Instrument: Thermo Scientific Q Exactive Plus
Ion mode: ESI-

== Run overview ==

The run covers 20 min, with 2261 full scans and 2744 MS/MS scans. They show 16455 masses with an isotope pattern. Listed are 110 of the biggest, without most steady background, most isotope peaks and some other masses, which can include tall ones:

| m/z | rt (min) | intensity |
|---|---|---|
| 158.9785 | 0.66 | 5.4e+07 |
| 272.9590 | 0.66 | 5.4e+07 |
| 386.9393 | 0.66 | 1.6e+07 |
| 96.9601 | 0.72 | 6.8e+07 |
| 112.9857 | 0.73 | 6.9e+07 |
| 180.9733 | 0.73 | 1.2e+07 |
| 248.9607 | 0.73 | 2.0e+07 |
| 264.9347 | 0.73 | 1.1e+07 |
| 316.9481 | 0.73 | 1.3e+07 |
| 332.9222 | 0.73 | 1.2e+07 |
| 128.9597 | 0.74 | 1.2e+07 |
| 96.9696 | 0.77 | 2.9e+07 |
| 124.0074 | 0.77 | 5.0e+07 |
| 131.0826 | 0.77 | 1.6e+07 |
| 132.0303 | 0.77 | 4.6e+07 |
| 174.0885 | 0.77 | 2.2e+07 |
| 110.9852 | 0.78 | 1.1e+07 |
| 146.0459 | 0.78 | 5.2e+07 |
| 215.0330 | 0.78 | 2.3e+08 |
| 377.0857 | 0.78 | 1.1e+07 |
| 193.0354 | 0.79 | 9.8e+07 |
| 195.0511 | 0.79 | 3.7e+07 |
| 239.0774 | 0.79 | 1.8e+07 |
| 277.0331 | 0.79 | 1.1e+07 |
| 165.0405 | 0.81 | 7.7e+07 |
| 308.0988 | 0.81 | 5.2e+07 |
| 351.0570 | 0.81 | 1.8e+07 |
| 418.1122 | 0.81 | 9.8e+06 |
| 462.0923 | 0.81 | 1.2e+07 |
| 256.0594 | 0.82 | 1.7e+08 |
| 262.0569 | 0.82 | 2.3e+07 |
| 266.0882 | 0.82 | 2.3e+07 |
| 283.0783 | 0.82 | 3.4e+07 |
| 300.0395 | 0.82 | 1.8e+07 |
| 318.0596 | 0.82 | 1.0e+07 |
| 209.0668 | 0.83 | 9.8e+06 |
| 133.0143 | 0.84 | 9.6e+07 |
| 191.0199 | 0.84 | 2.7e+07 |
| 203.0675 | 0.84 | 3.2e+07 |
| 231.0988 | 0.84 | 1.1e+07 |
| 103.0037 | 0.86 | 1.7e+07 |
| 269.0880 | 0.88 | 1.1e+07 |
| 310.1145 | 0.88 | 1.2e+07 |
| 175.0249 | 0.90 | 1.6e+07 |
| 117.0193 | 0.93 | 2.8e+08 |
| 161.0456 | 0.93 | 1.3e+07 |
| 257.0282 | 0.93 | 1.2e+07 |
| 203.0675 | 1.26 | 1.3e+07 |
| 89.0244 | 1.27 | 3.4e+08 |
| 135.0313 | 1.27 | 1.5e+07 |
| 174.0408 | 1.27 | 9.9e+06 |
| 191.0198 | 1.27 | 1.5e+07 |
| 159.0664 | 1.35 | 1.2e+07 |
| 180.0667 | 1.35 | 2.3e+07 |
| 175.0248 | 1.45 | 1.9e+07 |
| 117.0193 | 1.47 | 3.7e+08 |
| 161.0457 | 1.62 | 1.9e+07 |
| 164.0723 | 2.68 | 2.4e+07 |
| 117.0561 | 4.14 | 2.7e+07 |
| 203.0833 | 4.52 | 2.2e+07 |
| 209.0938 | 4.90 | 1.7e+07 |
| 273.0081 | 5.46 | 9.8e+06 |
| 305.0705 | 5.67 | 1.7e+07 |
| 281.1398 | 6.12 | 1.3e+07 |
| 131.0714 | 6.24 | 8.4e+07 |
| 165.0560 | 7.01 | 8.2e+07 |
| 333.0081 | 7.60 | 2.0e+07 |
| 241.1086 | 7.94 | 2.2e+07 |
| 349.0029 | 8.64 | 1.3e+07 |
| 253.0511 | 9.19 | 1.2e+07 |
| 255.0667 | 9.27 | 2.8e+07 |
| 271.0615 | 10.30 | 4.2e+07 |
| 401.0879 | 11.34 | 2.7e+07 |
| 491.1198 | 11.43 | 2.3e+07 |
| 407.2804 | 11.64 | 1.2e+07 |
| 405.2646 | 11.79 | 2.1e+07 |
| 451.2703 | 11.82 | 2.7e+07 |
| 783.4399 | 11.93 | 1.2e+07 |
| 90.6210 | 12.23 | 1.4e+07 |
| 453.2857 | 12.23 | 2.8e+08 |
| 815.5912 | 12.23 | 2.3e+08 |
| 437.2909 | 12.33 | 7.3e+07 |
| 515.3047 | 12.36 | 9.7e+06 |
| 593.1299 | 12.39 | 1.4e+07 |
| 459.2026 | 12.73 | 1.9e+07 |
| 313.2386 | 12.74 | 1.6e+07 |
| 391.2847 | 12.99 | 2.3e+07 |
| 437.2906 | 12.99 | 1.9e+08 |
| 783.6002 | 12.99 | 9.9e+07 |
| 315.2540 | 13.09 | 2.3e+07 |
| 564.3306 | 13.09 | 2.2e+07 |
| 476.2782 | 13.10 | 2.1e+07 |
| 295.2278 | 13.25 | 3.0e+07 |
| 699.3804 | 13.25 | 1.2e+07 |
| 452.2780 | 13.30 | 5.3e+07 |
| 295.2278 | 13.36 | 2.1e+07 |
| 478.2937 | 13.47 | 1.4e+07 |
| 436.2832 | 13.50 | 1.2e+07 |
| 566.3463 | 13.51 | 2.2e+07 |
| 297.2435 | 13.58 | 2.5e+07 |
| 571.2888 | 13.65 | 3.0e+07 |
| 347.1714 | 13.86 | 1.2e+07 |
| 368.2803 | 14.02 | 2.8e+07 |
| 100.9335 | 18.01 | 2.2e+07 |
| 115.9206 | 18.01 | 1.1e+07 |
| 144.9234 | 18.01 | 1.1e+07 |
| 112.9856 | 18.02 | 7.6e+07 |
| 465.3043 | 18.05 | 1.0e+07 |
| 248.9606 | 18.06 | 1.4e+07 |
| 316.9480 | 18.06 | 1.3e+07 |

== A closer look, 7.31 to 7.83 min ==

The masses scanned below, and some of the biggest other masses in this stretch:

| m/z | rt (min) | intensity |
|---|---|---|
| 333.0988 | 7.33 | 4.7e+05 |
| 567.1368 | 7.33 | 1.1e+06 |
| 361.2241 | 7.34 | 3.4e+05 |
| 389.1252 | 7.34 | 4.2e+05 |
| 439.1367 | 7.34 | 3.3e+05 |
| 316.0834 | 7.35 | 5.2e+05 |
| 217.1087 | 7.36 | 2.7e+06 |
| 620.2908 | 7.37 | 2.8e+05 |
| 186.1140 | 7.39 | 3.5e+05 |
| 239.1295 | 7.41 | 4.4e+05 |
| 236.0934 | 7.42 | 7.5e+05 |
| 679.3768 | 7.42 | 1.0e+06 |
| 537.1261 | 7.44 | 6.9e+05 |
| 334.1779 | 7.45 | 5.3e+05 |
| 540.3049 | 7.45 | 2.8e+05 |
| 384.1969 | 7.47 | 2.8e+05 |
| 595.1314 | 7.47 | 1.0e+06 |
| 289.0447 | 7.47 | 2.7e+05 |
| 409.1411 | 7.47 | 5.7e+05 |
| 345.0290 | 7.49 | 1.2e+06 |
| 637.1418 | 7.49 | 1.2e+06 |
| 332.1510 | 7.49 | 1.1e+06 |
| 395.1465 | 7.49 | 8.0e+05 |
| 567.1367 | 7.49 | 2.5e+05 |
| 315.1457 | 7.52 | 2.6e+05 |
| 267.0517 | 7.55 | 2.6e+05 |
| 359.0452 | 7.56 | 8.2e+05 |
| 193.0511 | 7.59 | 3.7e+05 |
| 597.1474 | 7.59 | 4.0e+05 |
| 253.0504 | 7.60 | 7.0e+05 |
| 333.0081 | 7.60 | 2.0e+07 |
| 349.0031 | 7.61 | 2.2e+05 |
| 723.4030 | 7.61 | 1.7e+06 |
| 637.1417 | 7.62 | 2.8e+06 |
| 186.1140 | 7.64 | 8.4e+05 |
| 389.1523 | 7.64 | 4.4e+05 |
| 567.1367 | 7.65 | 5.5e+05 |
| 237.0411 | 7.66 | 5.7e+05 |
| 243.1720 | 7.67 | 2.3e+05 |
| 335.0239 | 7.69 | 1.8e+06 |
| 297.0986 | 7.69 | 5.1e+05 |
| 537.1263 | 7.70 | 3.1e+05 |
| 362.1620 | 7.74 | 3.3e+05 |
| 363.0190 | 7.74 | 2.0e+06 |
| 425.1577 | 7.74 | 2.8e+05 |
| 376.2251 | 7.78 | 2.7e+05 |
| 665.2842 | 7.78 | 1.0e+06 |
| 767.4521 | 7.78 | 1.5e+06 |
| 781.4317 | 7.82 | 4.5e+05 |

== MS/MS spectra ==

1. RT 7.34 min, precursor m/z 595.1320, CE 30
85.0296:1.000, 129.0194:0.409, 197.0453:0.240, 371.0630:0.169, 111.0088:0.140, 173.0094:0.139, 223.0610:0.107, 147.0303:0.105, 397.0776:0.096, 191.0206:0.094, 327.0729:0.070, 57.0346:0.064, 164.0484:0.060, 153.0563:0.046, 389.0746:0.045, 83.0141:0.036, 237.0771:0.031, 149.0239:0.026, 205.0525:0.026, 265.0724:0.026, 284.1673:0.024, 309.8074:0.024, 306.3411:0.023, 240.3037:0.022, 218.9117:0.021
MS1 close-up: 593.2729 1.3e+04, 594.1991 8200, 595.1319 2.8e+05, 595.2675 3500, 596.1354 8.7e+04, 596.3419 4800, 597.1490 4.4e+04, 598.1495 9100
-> C26H27O16-; most likely C26H28O16 as [M-H]-. No structure assigned. Estimated probability 1.00.
Fragment ions: m/z 397.0776 C17H17O11-; m/z 389.0746 C15H17O12-; m/z 371.0630 C15H15O11-; m/z 327.0729 C14H15O9-; m/z 223.0610 C11H11O5-; m/z 197.0453 C9H9O5-; m/z 191.0206 C6H7O7-; m/z 173.0094 C6H5O6-; m/z 153.0563 C8H9O3-; m/z 147.0303 C5H7O5-; m/z 129.0194 C5H5O4-; m/z 111.0088 C5H3O3-; m/z 85.0296 C4H5O2-; m/z 57.0346 C3H5O-
Structure candidates for C26H28O16 [M-H]-, most likely first: COc1cc(C=CC(=O)OC(C(=O)O)C(O)C(O)C(OC(=O)c2cc(OC)c(O)c(OC)c2)C(=O)O)cc(OC)c1O (in silico), p=0.12; something else, p=0.88

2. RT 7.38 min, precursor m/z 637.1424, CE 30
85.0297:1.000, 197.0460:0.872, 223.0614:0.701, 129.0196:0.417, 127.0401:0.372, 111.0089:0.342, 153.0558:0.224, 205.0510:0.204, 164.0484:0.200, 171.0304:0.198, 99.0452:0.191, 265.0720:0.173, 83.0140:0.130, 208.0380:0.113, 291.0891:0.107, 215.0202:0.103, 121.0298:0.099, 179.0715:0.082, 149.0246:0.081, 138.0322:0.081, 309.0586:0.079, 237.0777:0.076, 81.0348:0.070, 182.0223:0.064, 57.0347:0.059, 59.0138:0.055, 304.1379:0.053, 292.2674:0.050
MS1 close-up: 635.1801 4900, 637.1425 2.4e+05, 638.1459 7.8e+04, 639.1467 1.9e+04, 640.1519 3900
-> C28H29O17-; most likely C28H30O17 as [M-H]-. No structure assigned. Estimated probability 0.98.
Fragment ions: m/z 291.0891 C15H15O6-; m/z 265.0720 C13H13O6-; m/z 237.0777 C12H13O5-; m/z 223.0614 C11H11O5-; m/z 215.0202 C8H7O7-; m/z 208.0380 C10H8O5-•; m/z 205.0510 C11H9O4-; m/z 197.0460 C9H9O5-; m/z 179.0715 C10H11O3-; m/z 171.0304 C7H7O5-; m/z 164.0484 C9H8O3-•; m/z 153.0558 C8H9O3-; m/z 149.0246 C8H5O3-; m/z 129.0196 C5H5O4-; m/z 127.0401 C6H7O3-; m/z 121.0298 C7H5O2-; m/z 111.0089 C5H3O3-; m/z 99.0452 C5H7O2-; m/z 85.0297 C4H5O2-; m/z 83.0140 C4H3O2-; m/z 81.0348 C5H5O-; m/z 59.0138 C2H3O2-; m/z 57.0347 C3H5O-

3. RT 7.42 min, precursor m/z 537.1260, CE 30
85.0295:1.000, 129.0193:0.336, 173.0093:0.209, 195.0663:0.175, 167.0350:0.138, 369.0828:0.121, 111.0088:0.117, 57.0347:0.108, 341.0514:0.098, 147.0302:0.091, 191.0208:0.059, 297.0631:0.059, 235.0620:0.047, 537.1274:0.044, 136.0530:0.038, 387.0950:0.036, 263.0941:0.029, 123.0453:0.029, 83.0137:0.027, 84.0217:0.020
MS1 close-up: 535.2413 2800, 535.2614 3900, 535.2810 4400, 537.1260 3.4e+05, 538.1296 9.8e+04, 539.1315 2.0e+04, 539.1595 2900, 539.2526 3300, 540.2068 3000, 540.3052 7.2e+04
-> C24H25O14-; most likely C24H26O14 as [M-H]-. No structure assigned. Estimated probability 0.98.
Fragment ions: m/z 537.1274 C24H25O14- precursor; m/z 369.0828 C16H17O10-; m/z 341.0514 C14H13O10-; m/z 297.0631 C13H13O8-; m/z 235.0620 C12H11O5-; m/z 195.0663 C10H11O4-; m/z 191.0208 C6H7O7-; m/z 173.0093 C6H5O6-; m/z 167.0350 C8H7O4-; m/z 147.0302 C5H7O5-; m/z 129.0193 C5H5O4-; m/z 111.0088 C5H3O3-; m/z 85.0295 C4H5O2-; m/z 57.0347 C3H5O-

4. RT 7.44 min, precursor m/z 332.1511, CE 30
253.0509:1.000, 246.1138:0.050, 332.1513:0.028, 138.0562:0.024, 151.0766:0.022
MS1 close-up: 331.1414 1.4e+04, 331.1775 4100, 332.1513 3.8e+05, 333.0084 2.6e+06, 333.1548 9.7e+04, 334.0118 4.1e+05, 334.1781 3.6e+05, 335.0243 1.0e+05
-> Tentative composition C18H22NO5-. Some main peaks are unassigned, so the spectrum may be mixed.

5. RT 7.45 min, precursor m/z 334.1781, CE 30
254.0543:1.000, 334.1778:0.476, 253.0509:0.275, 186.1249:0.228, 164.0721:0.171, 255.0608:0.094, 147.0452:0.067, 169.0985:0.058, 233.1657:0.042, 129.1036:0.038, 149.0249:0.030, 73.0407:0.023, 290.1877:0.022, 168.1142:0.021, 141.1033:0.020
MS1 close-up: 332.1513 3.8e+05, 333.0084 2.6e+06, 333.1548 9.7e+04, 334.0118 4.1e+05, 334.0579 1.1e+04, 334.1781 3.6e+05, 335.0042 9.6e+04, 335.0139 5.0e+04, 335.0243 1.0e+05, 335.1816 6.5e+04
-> Tentative composition C17H24N3O4-. A better scan would help confirm this. The spectrum may be mixed.

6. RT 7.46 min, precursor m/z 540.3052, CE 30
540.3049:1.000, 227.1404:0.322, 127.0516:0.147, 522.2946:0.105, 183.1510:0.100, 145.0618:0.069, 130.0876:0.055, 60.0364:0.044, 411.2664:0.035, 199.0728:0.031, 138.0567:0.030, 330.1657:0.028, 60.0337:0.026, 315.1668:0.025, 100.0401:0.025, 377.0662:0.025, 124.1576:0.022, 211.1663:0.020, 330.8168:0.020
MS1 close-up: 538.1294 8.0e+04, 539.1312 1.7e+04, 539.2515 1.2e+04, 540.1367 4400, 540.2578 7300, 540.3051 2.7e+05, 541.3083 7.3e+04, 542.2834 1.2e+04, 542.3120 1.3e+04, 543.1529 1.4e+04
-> Losses from the precursor: H2O to 522.2946.

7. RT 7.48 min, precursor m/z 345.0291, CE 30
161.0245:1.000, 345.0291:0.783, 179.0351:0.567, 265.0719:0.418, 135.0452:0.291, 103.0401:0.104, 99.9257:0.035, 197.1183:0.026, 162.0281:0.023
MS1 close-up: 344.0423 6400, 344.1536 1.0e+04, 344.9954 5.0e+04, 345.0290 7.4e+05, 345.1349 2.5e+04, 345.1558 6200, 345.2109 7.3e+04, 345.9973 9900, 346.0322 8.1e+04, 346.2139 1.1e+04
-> Ion C13H13O9S-; neutral C13H14O9S, RDBE 7; structure open.
Fragment ions: m/z 345.0291 C13H13O9S- precursor; m/z 265.0719 C13H13O6- (loss of SO3); m/z 179.0351 C9H7O4-; m/z 161.0245 C9H5O3-; m/z 135.0452 C8H7O2-; m/z 103.0401 C4H7O3-

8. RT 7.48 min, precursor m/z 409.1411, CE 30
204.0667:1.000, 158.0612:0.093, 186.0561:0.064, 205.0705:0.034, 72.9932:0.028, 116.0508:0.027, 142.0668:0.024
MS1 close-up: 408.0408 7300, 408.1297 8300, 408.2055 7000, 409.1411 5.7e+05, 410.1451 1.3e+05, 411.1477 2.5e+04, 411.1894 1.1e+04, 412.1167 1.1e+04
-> Ion formula C22H21N2O6-; adduct and structure open. Estimated probability 1.00. Likely class: Indoles and derivatives.
Fragment ions: m/z 204.0667 C11H10NO3-; m/z 186.0561 C11H8NO2-; m/z 158.0612 C10H8NO-

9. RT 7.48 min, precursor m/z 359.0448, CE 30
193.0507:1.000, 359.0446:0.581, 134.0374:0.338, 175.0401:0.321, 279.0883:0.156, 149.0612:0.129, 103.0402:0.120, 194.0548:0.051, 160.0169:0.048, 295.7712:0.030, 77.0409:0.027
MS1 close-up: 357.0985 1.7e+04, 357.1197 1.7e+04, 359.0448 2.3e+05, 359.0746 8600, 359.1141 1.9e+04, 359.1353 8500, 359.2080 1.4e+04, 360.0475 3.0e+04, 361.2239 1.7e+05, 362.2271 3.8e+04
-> C17H12ClN2O5-; most likely C17H12N2O5 as [M+Cl]-. No structure assigned. Another ion of the same compound would help confirm this. Estimated probability 0.76.
Fragment ions: m/z 359.0446 C17H12ClN2O5- precursor; m/z 193.0507 C10H9O4-; m/z 175.0401 C10H7O3-; m/z 149.0612 C9H9O2-

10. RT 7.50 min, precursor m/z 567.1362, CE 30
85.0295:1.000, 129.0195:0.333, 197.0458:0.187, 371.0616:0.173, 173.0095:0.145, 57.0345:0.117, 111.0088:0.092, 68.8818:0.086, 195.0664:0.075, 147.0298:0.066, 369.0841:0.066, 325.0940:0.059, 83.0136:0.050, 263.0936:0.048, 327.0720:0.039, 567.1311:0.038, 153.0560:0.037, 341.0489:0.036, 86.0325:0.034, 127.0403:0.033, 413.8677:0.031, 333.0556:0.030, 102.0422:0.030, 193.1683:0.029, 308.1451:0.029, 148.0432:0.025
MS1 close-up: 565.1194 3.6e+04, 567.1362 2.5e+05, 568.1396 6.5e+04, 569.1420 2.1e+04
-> Tentative composition C25H27O15-. Estimated probability 0.51.
Fragment ions: m/z 567.1311 C25H27O15- precursor; m/z 371.0616 C15H15O11-; m/z 369.0841 C16H17O10-; m/z 325.0940 C15H17O8-; m/z 263.0936 C14H15O5-; m/z 197.0458 C9H9O5-; m/z 195.0664 C10H11O4-; m/z 173.0095 C6H5O6-; m/z 147.0298 C5H7O5-; m/z 129.0195 C5H5O4-; m/z 111.0088 C5H3O3-; m/z 85.0295 C4H5O2-; m/z 83.0136 C4H3O2-; m/z 57.0345 C3H5O-

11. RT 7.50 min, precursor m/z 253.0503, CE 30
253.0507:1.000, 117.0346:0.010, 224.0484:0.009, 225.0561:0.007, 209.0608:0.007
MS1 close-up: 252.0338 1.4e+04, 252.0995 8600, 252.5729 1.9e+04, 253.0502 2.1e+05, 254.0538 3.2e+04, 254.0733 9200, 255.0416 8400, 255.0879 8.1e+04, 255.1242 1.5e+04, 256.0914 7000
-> Tentatively 7,4'-Dihydroxyflavone, O=c1cc(-c2ccc(O)cc2)oc2cc(O)ccc12 or a related isomer (C15H10O4, [M-H]-). Estimated probability 0.52.
Fragment ions: m/z 253.0507 C15H9O4- precursor; m/z 225.0561 C14H9O3- (loss of CO); m/z 224.0484 C14H8O3-•; m/z 209.0608 C14H9O2- (loss of CO2); m/z 117.0346 C8H5O-

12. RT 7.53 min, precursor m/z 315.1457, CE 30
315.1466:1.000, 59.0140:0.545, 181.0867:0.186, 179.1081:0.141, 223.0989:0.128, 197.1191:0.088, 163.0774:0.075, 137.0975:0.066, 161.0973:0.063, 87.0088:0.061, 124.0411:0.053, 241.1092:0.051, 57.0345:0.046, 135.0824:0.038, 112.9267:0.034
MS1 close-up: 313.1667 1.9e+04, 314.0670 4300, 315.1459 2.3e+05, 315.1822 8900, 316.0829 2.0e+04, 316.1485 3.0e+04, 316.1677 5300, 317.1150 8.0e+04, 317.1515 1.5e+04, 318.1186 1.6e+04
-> Tentative composition C15H23O7-. Estimated probability 0.90.
Fragment ions: m/z 315.1466 C15H23O7- precursor; m/z 241.1092 C12H17O5- (loss of C3H6O2); m/z 197.1191 C11H17O3-; m/z 181.0867 C10H13O3-; m/z 179.1081 C11H15O2-; m/z 163.0774 C10H11O2-; m/z 161.0973 C11H13O-; m/z 137.0975 C9H13O-; m/z 135.0824 C9H11O-; m/z 87.0088 C3H3O3-; m/z 59.0140 C2H3O2-; m/z 57.0345 C3H5O-

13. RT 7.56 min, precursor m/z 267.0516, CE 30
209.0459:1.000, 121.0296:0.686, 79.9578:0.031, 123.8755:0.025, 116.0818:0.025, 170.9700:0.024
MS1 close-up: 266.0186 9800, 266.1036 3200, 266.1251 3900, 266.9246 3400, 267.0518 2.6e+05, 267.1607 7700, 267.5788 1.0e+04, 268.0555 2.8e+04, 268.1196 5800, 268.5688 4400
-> Tentative composition C12H11O7-. Estimated probability 0.74.
Fragment ions: m/z 209.0459 C10H9O5- (loss of C2H2O2); m/z 121.0296 C7H5O2-

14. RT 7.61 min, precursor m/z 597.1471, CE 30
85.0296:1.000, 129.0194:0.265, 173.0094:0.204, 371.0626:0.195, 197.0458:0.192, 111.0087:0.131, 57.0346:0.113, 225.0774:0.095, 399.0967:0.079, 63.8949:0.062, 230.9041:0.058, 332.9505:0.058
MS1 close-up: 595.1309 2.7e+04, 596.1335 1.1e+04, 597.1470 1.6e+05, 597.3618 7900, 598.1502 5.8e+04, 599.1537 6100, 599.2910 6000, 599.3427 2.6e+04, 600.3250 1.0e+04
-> Not annotated.

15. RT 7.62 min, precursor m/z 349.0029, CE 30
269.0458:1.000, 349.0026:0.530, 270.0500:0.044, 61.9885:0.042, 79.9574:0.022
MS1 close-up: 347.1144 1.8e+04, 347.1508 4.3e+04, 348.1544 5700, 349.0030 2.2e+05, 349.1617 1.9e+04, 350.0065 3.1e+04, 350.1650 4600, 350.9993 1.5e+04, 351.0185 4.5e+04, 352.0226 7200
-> C15H9O8S-; most likely C15H10O8S as [M-H]-. No structure assigned. Estimated probability 0.93.
Fragment ions: m/z 349.0026 C15H9O8S- precursor; m/z 269.0458 C15H9O5- (loss of SO3)

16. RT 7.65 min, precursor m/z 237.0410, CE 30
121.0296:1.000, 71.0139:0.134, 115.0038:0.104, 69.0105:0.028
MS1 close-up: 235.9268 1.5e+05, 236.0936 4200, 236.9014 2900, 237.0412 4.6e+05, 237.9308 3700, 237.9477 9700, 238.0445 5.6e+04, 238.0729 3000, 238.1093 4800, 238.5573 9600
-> C11H9O6-; most likely C11H10O6 as [M-H]-. No structure assigned. Estimated probability 1.00.
Fragment ions: m/z 121.0296 C7H5O2-; m/z 115.0038 C4H3O4-; m/z 71.0139 C3H3O2-
Structure candidates for C11H10O6 [M-H]-, most likely first: 2-(benzoyloxy)butanedioic acid, O=C(O)CC(OC(=O)c1ccccc1)C(=O)O, p=0.61; something else, p=0.39

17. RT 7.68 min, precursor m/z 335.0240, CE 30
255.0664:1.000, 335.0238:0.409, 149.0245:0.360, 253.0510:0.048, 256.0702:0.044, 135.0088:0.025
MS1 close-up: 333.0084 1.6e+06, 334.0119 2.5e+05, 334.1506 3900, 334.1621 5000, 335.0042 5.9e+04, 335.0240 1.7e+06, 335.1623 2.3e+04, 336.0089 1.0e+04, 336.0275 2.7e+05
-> C15H11O7S-; most likely C15H12O7S as [M-H]-. No structure assigned. Estimated probability 0.98.
Fragment ions: m/z 335.0238 C15H11O7S- precursor; m/z 255.0664 C15H11O4- (loss of SO3); m/z 253.0510 C15H9O4- (loss of H2O3S); m/z 149.0245 C8H5O3-
Structure candidates for C15H12O7S [M-H]-, most likely first: O=C1c2ccc(O)cc2OCC1c1ccc(OS(=O)(=O)O)cc1 (in silico), p=0.12; O=C1c2ccc(OS(=O)(=O)O)cc2OCC1c1ccc(O)cc1 (in silico), p=0.04; something else, p=0.84

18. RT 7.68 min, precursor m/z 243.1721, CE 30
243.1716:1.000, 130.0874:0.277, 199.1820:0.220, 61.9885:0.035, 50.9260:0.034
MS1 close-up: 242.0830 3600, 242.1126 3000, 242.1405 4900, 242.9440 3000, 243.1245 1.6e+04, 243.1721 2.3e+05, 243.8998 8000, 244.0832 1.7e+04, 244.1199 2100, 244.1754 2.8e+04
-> Ion formula C12H23N2O3-; adduct and structure open. Estimated probability 0.94. Likely class: Carboxylic acids and derivatives.
Fragment ions: m/z 243.1716 C12H23N2O3- precursor; m/z 199.1820 C11H23N2O- (loss of CO2); m/z 130.0874 C6H12NO2-

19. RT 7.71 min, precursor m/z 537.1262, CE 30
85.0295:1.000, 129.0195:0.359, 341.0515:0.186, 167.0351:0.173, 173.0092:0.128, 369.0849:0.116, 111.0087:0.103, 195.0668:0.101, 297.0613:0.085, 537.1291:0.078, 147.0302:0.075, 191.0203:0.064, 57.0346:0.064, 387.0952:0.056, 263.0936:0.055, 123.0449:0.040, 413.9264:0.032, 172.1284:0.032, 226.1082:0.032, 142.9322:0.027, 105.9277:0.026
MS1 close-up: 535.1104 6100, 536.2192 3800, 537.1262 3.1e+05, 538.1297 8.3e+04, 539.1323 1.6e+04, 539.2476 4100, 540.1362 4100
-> C24H25O14-; most likely C24H26O14 as [M-H]-. No structure assigned. Estimated probability 0.98.
Fragment ions: m/z 537.1291 C24H25O14- precursor; m/z 387.0952 C16H19O11-; m/z 369.0849 C16H17O10-; m/z 341.0515 C14H13O10-; m/z 297.0613 C13H13O8-; m/z 263.0936 C14H15O5-; m/z 195.0668 C10H11O4-; m/z 191.0203 C6H7O7-; m/z 173.0092 C6H5O6-; m/z 167.0351 C8H7O4-; m/z 147.0302 C5H7O5-; m/z 129.0195 C5H5O4-; m/z 111.0087 C5H3O3-; m/z 85.0295 C4H5O2-; m/z 57.0346 C3H5O-

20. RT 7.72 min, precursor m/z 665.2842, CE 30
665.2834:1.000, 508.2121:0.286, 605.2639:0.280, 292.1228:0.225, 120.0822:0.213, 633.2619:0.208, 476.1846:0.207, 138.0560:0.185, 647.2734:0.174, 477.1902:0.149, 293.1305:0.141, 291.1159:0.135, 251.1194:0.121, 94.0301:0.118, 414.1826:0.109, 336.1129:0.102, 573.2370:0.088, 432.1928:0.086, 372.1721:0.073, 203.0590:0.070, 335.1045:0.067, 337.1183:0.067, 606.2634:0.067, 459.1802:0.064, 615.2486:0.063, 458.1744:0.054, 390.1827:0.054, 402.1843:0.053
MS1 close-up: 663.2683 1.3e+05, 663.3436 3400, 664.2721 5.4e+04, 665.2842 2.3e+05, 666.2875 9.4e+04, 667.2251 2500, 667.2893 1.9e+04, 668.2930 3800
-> Losses from the precursor: H2O to 647.2734, C2H4O2 to 605.2639. Candidate ion formulas, none certain: C34H41N4O10- 0.26.

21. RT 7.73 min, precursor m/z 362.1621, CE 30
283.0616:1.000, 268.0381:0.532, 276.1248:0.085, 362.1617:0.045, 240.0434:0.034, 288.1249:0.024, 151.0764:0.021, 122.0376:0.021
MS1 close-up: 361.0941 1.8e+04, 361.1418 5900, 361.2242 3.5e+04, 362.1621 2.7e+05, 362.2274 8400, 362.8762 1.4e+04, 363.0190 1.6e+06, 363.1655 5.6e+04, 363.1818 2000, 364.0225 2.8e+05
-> Candidate ion formulas, none certain: C19H24NO6- 0.65. Top candidate: [M-H]- of C19H25NO6.

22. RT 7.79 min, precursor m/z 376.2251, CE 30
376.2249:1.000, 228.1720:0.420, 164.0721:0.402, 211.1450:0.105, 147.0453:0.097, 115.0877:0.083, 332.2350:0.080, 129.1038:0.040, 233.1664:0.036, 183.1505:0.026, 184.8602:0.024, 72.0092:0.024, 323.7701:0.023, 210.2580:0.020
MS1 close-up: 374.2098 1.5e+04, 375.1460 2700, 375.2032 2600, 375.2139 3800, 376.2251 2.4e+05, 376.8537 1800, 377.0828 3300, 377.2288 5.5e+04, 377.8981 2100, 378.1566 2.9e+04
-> Ion formula C20H30N3O4-; adduct and structure open. Estimated probability 1.00. Likely class: Polypeptides.
Fragment ions: m/z 376.2249 C20H30N3O4- precursor; m/z 332.2350 C19H30N3O2- (loss of CO2); m/z 233.1664 C14H21N2O-; m/z 228.1720 C11H22N3O2-; m/z 211.1450 C11H19N2O2-; m/z 183.1505 C10H19N2O-; m/z 164.0721 C9H10NO2-; m/z 147.0453 C9H7O2-; m/z 129.1038 C6H13N2O-; m/z 115.0877 C5H11N2O-; m/z 72.0092 C2H2NO2-

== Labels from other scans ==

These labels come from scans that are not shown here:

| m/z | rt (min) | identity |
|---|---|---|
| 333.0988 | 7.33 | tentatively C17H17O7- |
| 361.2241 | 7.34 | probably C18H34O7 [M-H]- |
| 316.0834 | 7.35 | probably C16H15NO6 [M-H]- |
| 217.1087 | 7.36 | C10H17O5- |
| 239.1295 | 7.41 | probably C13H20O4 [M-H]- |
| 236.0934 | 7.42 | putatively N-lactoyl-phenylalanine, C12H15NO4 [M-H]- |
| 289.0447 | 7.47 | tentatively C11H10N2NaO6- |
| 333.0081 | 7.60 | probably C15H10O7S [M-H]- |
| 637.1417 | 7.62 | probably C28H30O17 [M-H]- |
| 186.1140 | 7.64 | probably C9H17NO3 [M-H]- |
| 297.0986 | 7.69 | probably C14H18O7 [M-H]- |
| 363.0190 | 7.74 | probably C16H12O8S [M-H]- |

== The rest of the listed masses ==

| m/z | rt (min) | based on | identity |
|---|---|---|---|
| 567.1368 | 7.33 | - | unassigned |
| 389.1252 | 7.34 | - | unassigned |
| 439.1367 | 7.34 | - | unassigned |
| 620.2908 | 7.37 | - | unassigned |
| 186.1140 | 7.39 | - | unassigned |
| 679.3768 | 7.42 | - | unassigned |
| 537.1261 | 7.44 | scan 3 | probably C24H26O14 [M-H]- |
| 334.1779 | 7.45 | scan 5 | tentatively C17H24N3O4- (the spectrum may be mixed) |
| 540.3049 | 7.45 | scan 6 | unassigned |
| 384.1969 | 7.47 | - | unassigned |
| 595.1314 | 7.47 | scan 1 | probably C26H28O16 [M-H]- |
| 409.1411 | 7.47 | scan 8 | C22H21N2O6- |
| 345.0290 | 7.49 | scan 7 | C13H13O9S- |
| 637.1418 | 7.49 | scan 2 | probably C28H30O17 [M-H]- |
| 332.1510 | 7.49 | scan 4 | tentatively C18H22NO5- (the spectrum may be mixed) |
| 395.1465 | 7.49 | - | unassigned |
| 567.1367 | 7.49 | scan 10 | tentatively C25H27O15- |
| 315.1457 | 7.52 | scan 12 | tentatively C15H23O7- |
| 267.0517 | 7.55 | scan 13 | tentatively C12H11O7- |
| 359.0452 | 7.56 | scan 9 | probably C17H12N2O5 [M+Cl]- |
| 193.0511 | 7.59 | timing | probably an in-source fragment of the molecule that gives 359.0452 (C17H12N2O5) |
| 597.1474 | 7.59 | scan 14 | unassigned |
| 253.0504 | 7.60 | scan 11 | tentatively 7,4'-Dihydroxyflavone or an isomer, C15H10O4 [M-H]- |
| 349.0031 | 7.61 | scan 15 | probably C15H10O8S [M-H]- |
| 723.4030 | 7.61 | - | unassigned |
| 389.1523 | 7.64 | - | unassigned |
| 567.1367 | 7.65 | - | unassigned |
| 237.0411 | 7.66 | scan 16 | probably C11H10O6 [M-H]- |
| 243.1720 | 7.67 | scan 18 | C12H23N2O3- |
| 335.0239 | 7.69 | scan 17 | probably C15H12O7S [M-H]- |
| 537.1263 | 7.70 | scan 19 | probably C24H26O14 [M-H]- |
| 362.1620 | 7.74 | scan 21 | unassigned |
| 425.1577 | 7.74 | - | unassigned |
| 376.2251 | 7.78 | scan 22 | C20H30N3O4- |
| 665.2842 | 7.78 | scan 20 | unassigned |
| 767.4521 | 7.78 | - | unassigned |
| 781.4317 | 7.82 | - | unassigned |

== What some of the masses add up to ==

- At 7.56 min, 2 masses probably come from one molecule, C17H12N2O5: 359.0452 [M+Cl]- and 193.0511 fragment.